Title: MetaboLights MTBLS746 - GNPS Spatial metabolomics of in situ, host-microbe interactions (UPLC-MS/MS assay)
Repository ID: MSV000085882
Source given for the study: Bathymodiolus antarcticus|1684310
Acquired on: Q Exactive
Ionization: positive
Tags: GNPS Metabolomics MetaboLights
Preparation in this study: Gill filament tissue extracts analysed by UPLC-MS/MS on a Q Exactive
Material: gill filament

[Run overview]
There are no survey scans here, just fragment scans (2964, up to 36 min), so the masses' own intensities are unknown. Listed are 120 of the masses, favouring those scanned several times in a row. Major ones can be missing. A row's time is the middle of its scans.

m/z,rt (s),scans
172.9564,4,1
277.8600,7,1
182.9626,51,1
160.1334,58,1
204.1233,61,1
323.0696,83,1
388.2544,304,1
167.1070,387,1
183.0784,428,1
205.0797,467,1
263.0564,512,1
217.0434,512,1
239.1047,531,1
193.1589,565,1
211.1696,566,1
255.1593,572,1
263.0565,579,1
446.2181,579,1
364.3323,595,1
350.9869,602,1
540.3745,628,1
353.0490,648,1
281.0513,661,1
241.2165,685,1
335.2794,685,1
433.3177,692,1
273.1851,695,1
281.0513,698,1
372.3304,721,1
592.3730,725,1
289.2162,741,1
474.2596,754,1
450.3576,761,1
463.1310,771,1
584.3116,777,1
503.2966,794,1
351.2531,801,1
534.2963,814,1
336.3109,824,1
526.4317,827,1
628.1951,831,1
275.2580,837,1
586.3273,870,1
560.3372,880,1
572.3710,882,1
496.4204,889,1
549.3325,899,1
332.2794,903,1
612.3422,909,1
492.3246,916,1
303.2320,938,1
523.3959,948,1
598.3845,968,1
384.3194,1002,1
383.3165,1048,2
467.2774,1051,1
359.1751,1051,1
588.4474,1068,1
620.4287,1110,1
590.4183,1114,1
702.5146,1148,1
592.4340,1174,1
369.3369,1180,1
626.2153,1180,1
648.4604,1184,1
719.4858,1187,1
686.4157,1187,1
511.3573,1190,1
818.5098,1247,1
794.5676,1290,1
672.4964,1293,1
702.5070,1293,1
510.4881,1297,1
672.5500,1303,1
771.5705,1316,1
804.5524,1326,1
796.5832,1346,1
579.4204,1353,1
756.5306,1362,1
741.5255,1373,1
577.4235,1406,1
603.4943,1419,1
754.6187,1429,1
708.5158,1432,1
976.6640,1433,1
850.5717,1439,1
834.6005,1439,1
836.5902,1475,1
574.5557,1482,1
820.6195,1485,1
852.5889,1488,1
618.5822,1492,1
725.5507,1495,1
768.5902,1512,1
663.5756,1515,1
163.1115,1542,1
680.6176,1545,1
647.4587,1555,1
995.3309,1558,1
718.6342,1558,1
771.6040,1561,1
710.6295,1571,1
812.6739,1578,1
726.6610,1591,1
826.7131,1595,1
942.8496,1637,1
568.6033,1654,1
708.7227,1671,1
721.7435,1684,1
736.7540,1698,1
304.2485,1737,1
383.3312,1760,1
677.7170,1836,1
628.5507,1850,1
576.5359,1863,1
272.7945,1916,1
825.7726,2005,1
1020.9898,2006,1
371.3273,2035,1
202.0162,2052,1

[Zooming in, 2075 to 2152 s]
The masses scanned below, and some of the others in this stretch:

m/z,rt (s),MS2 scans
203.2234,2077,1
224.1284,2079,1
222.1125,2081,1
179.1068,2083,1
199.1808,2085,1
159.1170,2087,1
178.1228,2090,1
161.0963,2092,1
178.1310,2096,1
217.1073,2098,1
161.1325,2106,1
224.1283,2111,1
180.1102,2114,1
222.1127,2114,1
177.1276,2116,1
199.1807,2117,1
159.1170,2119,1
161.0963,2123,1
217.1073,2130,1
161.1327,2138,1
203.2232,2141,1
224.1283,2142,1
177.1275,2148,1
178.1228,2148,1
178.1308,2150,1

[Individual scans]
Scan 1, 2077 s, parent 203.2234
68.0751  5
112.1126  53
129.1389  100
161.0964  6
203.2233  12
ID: Ion formula probably C10H27N4+. The call may need more than this one scan.
Fragment ions:
  m/z 129.1389 C7H17N2+ loss of C3H10N2
  m/z 203.2233 precursor
Chance of each structure for C10H26N4 [M+H]+:
  Spermine, NCCCNCCCCNCCCN: 0.57
  something else: 0.43

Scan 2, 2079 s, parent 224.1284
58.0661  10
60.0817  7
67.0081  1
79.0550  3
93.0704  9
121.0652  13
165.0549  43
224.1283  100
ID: Composition C12H18NO3+; not identified further.
Fragment ions:
  m/z 58.0661 C3H8N+
  m/z 60.0817 C3H10N+
  m/z 79.0550 C6H7+
  m/z 93.0704 C7H9+
  m/z 121.0652 C8H9O+
  m/z 165.0549 C9H9O3+ loss of C3H9N
  m/z 224.1283 precursor

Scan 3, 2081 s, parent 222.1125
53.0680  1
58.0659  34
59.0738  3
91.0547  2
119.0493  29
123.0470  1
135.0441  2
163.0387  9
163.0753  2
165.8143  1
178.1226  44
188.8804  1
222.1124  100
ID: Composition C12H16NO3+; not identified further.
Fragment ions:
  m/z 58.0659 C3H8N+
  m/z 119.0493 C8H7O+
  m/z 135.0441 C8H7O2+ loss of C4H9NO
  m/z 163.0387 C9H7O3+ loss of C3H9N
  m/z 178.1226 C11H16NO+ loss of CO2
  m/z 222.1124 precursor
Chance of each structure for C12H16NO3 [M]+:
  C[N+](C)(C)CC(=O)c1ccc(C(=O)O)cc1 (in silico): 0.09
  C[N+](C)(C)C(C(=O)O)C(=O)c1ccccc1 (in silico): 0.07
  something else: 0.84

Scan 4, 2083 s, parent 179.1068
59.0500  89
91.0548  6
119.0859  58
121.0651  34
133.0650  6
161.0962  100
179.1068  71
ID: Likely formula C11H14O2 ([M+H]+, ion C11H15O2+). Likely class: Organooxygen compounds.
Fragment ions:
  m/z 59.0500 C3H7O+
  m/z 91.0548 C7H7+ loss of C4H8O2
  m/z 119.0859 C9H11+ loss of C2H4O2
  m/z 121.0651 C8H9O+ loss of C3H6O
  m/z 133.0650 C9H9O+ loss of C2H6O
  m/z 161.0962 C11H13O+ loss of H2O
  m/z 179.1068 precursor
Chance of each structure for C11H14O2 [M+H]+:
  1-[4-(2-hydroxypropan-2-yl)phenyl]ethanone, CC(=O)c1ccc(C(C)(C)O)cc1: 0.31
  1-[3-(2-hydroxypropan-2-yl)phenyl]ethanone, CC(=O)c1cccc(C(C)(C)O)c1: 0.08
  something else: 0.61

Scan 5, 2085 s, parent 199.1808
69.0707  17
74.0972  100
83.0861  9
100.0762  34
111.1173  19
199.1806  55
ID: Likely formula C11H22N2O ([M+H]+, ion C11H23N2O+). Likely class: Organic carbonic acids and derivatives.
Fragment ions:
  m/z 69.0707 C5H9+
  m/z 74.0972 C4H12N+
  m/z 83.0861 C6H11+
  m/z 100.0762 C5H10NO+ loss of C6H13N
  m/z 111.1173 C8H15+ loss of C3H8N2O
  m/z 199.1806 precursor
Chance of each structure for C11H22N2O [M+H]+:
  3-cyclohexyl-1,1-diethylurea, CCN(CC)C(=O)NC1CCCCC1: 0.17
  something else: 0.83

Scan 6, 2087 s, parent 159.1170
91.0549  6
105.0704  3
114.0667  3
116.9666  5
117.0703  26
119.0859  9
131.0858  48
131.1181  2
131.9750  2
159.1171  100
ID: Composition C12H15+; not identified further.
Fragment ions:
  m/z 91.0549 C7H7+ loss of C5H8
  m/z 105.0704 C8H9+ loss of C4H6
  m/z 117.0703 C9H9+ loss of C3H6
  m/z 119.0859 C9H11+ loss of C3H4
  m/z 131.0858 C10H11+ loss of C2H4
  m/z 159.1171 precursor

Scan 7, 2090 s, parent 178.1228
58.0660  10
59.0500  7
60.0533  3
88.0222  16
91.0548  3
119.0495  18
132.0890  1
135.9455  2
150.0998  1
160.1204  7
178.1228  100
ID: Precursor loses C3H9N to 119.0495. Small ions: 91.0548 C7H7+. Possible markers: 91.0548 (benzyl or tropylium). No confident formula. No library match.

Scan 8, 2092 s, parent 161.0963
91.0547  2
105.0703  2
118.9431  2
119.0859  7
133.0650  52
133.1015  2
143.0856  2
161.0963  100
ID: Composition C11H13O+; not identified further.
Fragment ions:
  m/z 91.0547 C7H7+ loss of C4H6O
  m/z 105.0703 C8H9+ loss of C3H4O
  m/z 119.0859 C9H11+ loss of C2H2O
  m/z 133.0650 C9H9O+ loss of C2H4
  m/z 133.1015 C10H13+ loss of CO
  m/z 161.0963 precursor

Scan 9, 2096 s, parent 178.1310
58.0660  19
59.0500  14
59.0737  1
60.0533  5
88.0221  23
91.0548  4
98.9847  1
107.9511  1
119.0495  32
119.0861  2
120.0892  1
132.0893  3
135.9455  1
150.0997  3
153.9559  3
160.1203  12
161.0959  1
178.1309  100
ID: Composition C12H17O+; not identified further. What was isolated is the M+1 isotope of that ion.

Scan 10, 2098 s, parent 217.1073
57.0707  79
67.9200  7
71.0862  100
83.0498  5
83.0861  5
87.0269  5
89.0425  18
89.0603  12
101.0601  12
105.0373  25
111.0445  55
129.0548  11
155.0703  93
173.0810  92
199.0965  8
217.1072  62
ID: Ion formula probably C10H17O5+.
Fragment ions:
  m/z 57.0707 C4H9+
  m/z 71.0862 C5H11+
  m/z 83.0498 C5H7O+
  m/z 83.0861 C6H11+
  m/z 89.0603 C4H9O2+
  m/z 101.0601 C5H9O2+
  m/z 111.0445 C6H7O2+
  m/z 129.0548 C6H9O3+ loss of C4H8O2
  m/z 155.0703 C8H11O3+ loss of C2H6O2
  m/z 173.0810 C8H13O4+ loss of C2H4O
  m/z 199.0965 C10H15O4+ loss of H2O
  m/z 217.1072 precursor

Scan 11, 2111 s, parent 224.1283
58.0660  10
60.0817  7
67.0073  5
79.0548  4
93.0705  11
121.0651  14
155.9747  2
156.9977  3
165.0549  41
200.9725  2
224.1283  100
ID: Composition C12H18NO3+; not identified further.
Fragment ions:
  m/z 58.0660 C3H8N+
  m/z 60.0817 C3H10N+
  m/z 79.0548 C6H7+
  m/z 93.0705 C7H9+
  m/z 121.0651 C8H9O+
  m/z 165.0549 C9H9O3+ loss of C3H9N
  m/z 224.1283 precursor

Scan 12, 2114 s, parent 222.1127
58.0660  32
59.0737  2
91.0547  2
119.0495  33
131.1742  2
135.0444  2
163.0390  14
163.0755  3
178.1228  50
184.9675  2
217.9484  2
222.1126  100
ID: Composition C12H16NO3+; not identified further.
Fragment ions:
  m/z 58.0660 C3H8N+
  m/z 119.0495 C8H7O+
  m/z 163.0390 C9H7O3+ loss of C3H9N
  m/z 163.0755 C10H11O2+ loss of C2H5NO
  m/z 178.1228 C11H16NO+ loss of CO2
  m/z 222.1126 precursor
Chance of each structure for C12H16NO3 [M]+:
  C[N+](C)(C)CC(=O)c1ccc(C(=O)O)cc1 (in silico): 0.09
  C[N+](C)(C)C(C(=O)O)C(=O)c1ccccc1 (in silico): 0.07
  something else: 0.84

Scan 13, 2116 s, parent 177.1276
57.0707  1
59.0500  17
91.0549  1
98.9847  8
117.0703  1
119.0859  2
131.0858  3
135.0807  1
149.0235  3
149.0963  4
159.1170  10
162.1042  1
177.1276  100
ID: Composition C12H17O+; not identified further.
Fragment ions:
  m/z 59.0500 C3H7O+
  m/z 91.0549 C7H7+ loss of C5H10O
  m/z 117.0703 C9H9+ loss of C3H8O
  m/z 119.0859 C9H11+ loss of C3H6O
  m/z 131.0858 C10H11+ loss of C2H6O
  m/z 149.0963 C10H13O+ loss of C2H4
  m/z 159.1170 C12H15+ loss of H2O
  m/z 177.1276 precursor

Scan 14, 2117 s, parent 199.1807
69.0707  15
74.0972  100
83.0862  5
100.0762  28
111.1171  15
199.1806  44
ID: Likely formula C11H22N2O ([M+H]+, ion C11H23N2O+). Likely class: Organic carbonic acids and derivatives.
Fragment ions:
  m/z 69.0707 C5H9+
  m/z 74.0972 C4H12N+
  m/z 83.0862 C6H11+
  m/z 100.0762 C5H10NO+ loss of C6H13N
  m/z 111.1171 C8H15+ loss of C3H8N2O
  m/z 199.1806 precursor
Chance of each structure for C11H22N2O [M+H]+:
  3-cyclohexyl-1,1-diethylurea, CCN(CC)C(=O)NC1CCCCC1: 0.17
  something else: 0.83

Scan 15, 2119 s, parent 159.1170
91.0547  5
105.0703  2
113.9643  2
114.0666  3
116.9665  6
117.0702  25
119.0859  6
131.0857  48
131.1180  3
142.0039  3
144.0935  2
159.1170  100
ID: Composition C12H15+; not identified further.
Fragment ions:
  m/z 91.0547 C7H7+ loss of C5H8
  m/z 105.0703 C8H9+ loss of C4H6
  m/z 117.0702 C9H9+ loss of C3H6
  m/z 119.0859 C9H11+ loss of C3H4
  m/z 131.0857 C10H11+ loss of C2H4
  m/z 159.1170 precursor

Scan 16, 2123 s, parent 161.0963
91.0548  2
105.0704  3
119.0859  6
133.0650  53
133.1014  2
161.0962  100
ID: Composition C11H13O+; not identified further.
Fragment ions:
  m/z 105.0704 C8H9+ loss of C3H4O
  m/z 119.0859 C9H11+ loss of C2H2O
  m/z 133.0650 C9H9O+ loss of C2H4
  m/z 133.1014 C10H13+ loss of CO
  m/z 161.0962 precursor

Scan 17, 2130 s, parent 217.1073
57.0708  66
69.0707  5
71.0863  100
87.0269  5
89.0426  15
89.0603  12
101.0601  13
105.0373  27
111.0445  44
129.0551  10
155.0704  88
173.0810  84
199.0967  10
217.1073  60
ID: Ion formula probably C10H17O5+.
Fragment ions:
  m/z 57.0708 C4H9+
  m/z 69.0707 C5H9+
  m/z 71.0863 C5H11+
  m/z 89.0603 C4H9O2+
  m/z 101.0601 C5H9O2+
  m/z 111.0445 C6H7O2+
  m/z 129.0551 C6H9O3+ loss of C4H8O2
  m/z 155.0704 C8H11O3+ loss of C2H6O2
  m/z 173.0810 C8H13O4+ loss of C2H4O
  m/z 199.0967 C10H15O4+ loss of H2O
  m/z 217.1073 precursor

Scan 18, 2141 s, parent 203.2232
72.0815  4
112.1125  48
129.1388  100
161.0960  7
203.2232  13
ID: Likely formula C10H26N4 ([M+H]+, ion C10H27N4+). Likely class: Organonitrogen compounds.
Fragment ions:
  m/z 129.1388 C7H17N2+ loss of C3H10N2
  m/z 203.2232 precursor

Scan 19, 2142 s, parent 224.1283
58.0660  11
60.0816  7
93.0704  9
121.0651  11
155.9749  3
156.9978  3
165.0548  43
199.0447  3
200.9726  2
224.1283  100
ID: Composition C12H18NO3+; not identified further.
Fragment ions:
  m/z 58.0660 C3H8N+
  m/z 60.0816 C3H10N+
  m/z 93.0704 C7H9+
  m/z 121.0651 C8H9O+
  m/z 165.0548 C9H9O3+ loss of C3H9N
  m/z 224.1283 precursor

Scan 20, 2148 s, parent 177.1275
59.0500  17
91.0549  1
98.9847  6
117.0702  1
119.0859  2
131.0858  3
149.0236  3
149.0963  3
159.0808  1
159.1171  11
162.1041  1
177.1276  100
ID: Likely formula C12H16O ([M+H]+, ion C12H17O+).
Fragment ions:
  m/z 59.0500 C3H7O+
  m/z 91.0549 C7H7+ loss of C5H10O
  m/z 117.0702 C9H9+ loss of C3H8O
  m/z 119.0859 C9H11+ loss of C3H6O
  m/z 131.0858 C10H11+ loss of C2H6O
  m/z 149.0963 C10H13O+ loss of C2H4
  m/z 159.1171 C12H15+ loss of H2O
  m/z 177.1276 precursor

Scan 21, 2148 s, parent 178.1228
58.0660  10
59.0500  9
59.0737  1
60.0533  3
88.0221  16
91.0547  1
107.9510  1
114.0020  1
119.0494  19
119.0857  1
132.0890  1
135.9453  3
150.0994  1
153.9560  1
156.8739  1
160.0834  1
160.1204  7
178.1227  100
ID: Precursor loses C3H9N to 119.0494. Small ions: 91.0547 C7H7+. No confident formula. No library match.

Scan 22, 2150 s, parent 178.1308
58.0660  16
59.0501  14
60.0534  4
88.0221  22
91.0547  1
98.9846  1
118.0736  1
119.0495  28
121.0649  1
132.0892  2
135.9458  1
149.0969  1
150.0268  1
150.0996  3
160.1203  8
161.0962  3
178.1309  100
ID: Composition C12H17O+; not identified further. What was isolated is the M+1 isotope of that ion.

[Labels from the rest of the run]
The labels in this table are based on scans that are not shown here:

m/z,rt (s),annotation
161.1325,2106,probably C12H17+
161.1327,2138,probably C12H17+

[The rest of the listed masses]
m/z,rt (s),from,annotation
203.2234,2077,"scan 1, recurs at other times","tentatively C10H27N4+ (perhaps background, or a peak's tail)"
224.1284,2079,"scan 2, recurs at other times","C12H18NO3+ (perhaps background, or a peak's tail)"
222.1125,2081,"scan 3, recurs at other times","C12H16NO3+ (perhaps background, or a peak's tail)"
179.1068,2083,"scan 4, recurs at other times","probably C11H14O2 [M+H]+ (perhaps background, or a peak's tail)"
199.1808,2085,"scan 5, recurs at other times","probably C11H22N2O [M+H]+ (perhaps background, or a peak's tail)"
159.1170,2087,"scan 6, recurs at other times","C12H15+ (perhaps background, or a peak's tail)"
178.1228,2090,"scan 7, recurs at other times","unassigned (perhaps background, or a peak's tail)"
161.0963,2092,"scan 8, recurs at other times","C11H13O+ (perhaps background, or a peak's tail)"
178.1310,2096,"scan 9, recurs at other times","perhaps an isotope peak of C12H17O+ (perhaps background, or a peak's tail)"
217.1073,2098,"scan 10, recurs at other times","tentatively C10H17O5+ (perhaps background, or a peak's tail)"
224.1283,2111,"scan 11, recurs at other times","C12H18NO3+ (perhaps background, or a peak's tail)"
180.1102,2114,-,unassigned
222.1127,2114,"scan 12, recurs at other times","C12H16NO3+ (perhaps background, or a peak's tail)"
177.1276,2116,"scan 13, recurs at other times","C12H17O+ (perhaps background, or a peak's tail)"
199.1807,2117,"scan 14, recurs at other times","probably C11H22N2O [M+H]+ (perhaps background, or a peak's tail)"
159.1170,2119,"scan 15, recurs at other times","C12H15+ (perhaps background, or a peak's tail)"
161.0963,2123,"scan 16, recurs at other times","C11H13O+ (perhaps background, or a peak's tail)"
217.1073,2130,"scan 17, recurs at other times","tentatively C10H17O5+ (perhaps background, or a peak's tail)"
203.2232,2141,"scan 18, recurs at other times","probably C10H26N4 [M+H]+ (perhaps background, or a peak's tail)"
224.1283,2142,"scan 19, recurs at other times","C12H18NO3+ (perhaps background, or a peak's tail)"
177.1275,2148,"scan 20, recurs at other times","probably C12H16O [M+H]+ (perhaps background, or a peak's tail)"
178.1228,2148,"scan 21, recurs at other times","unassigned (perhaps background, or a peak's tail)"
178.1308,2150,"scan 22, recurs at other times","perhaps an isotope peak of C12H17O+ (perhaps background, or a peak's tail)"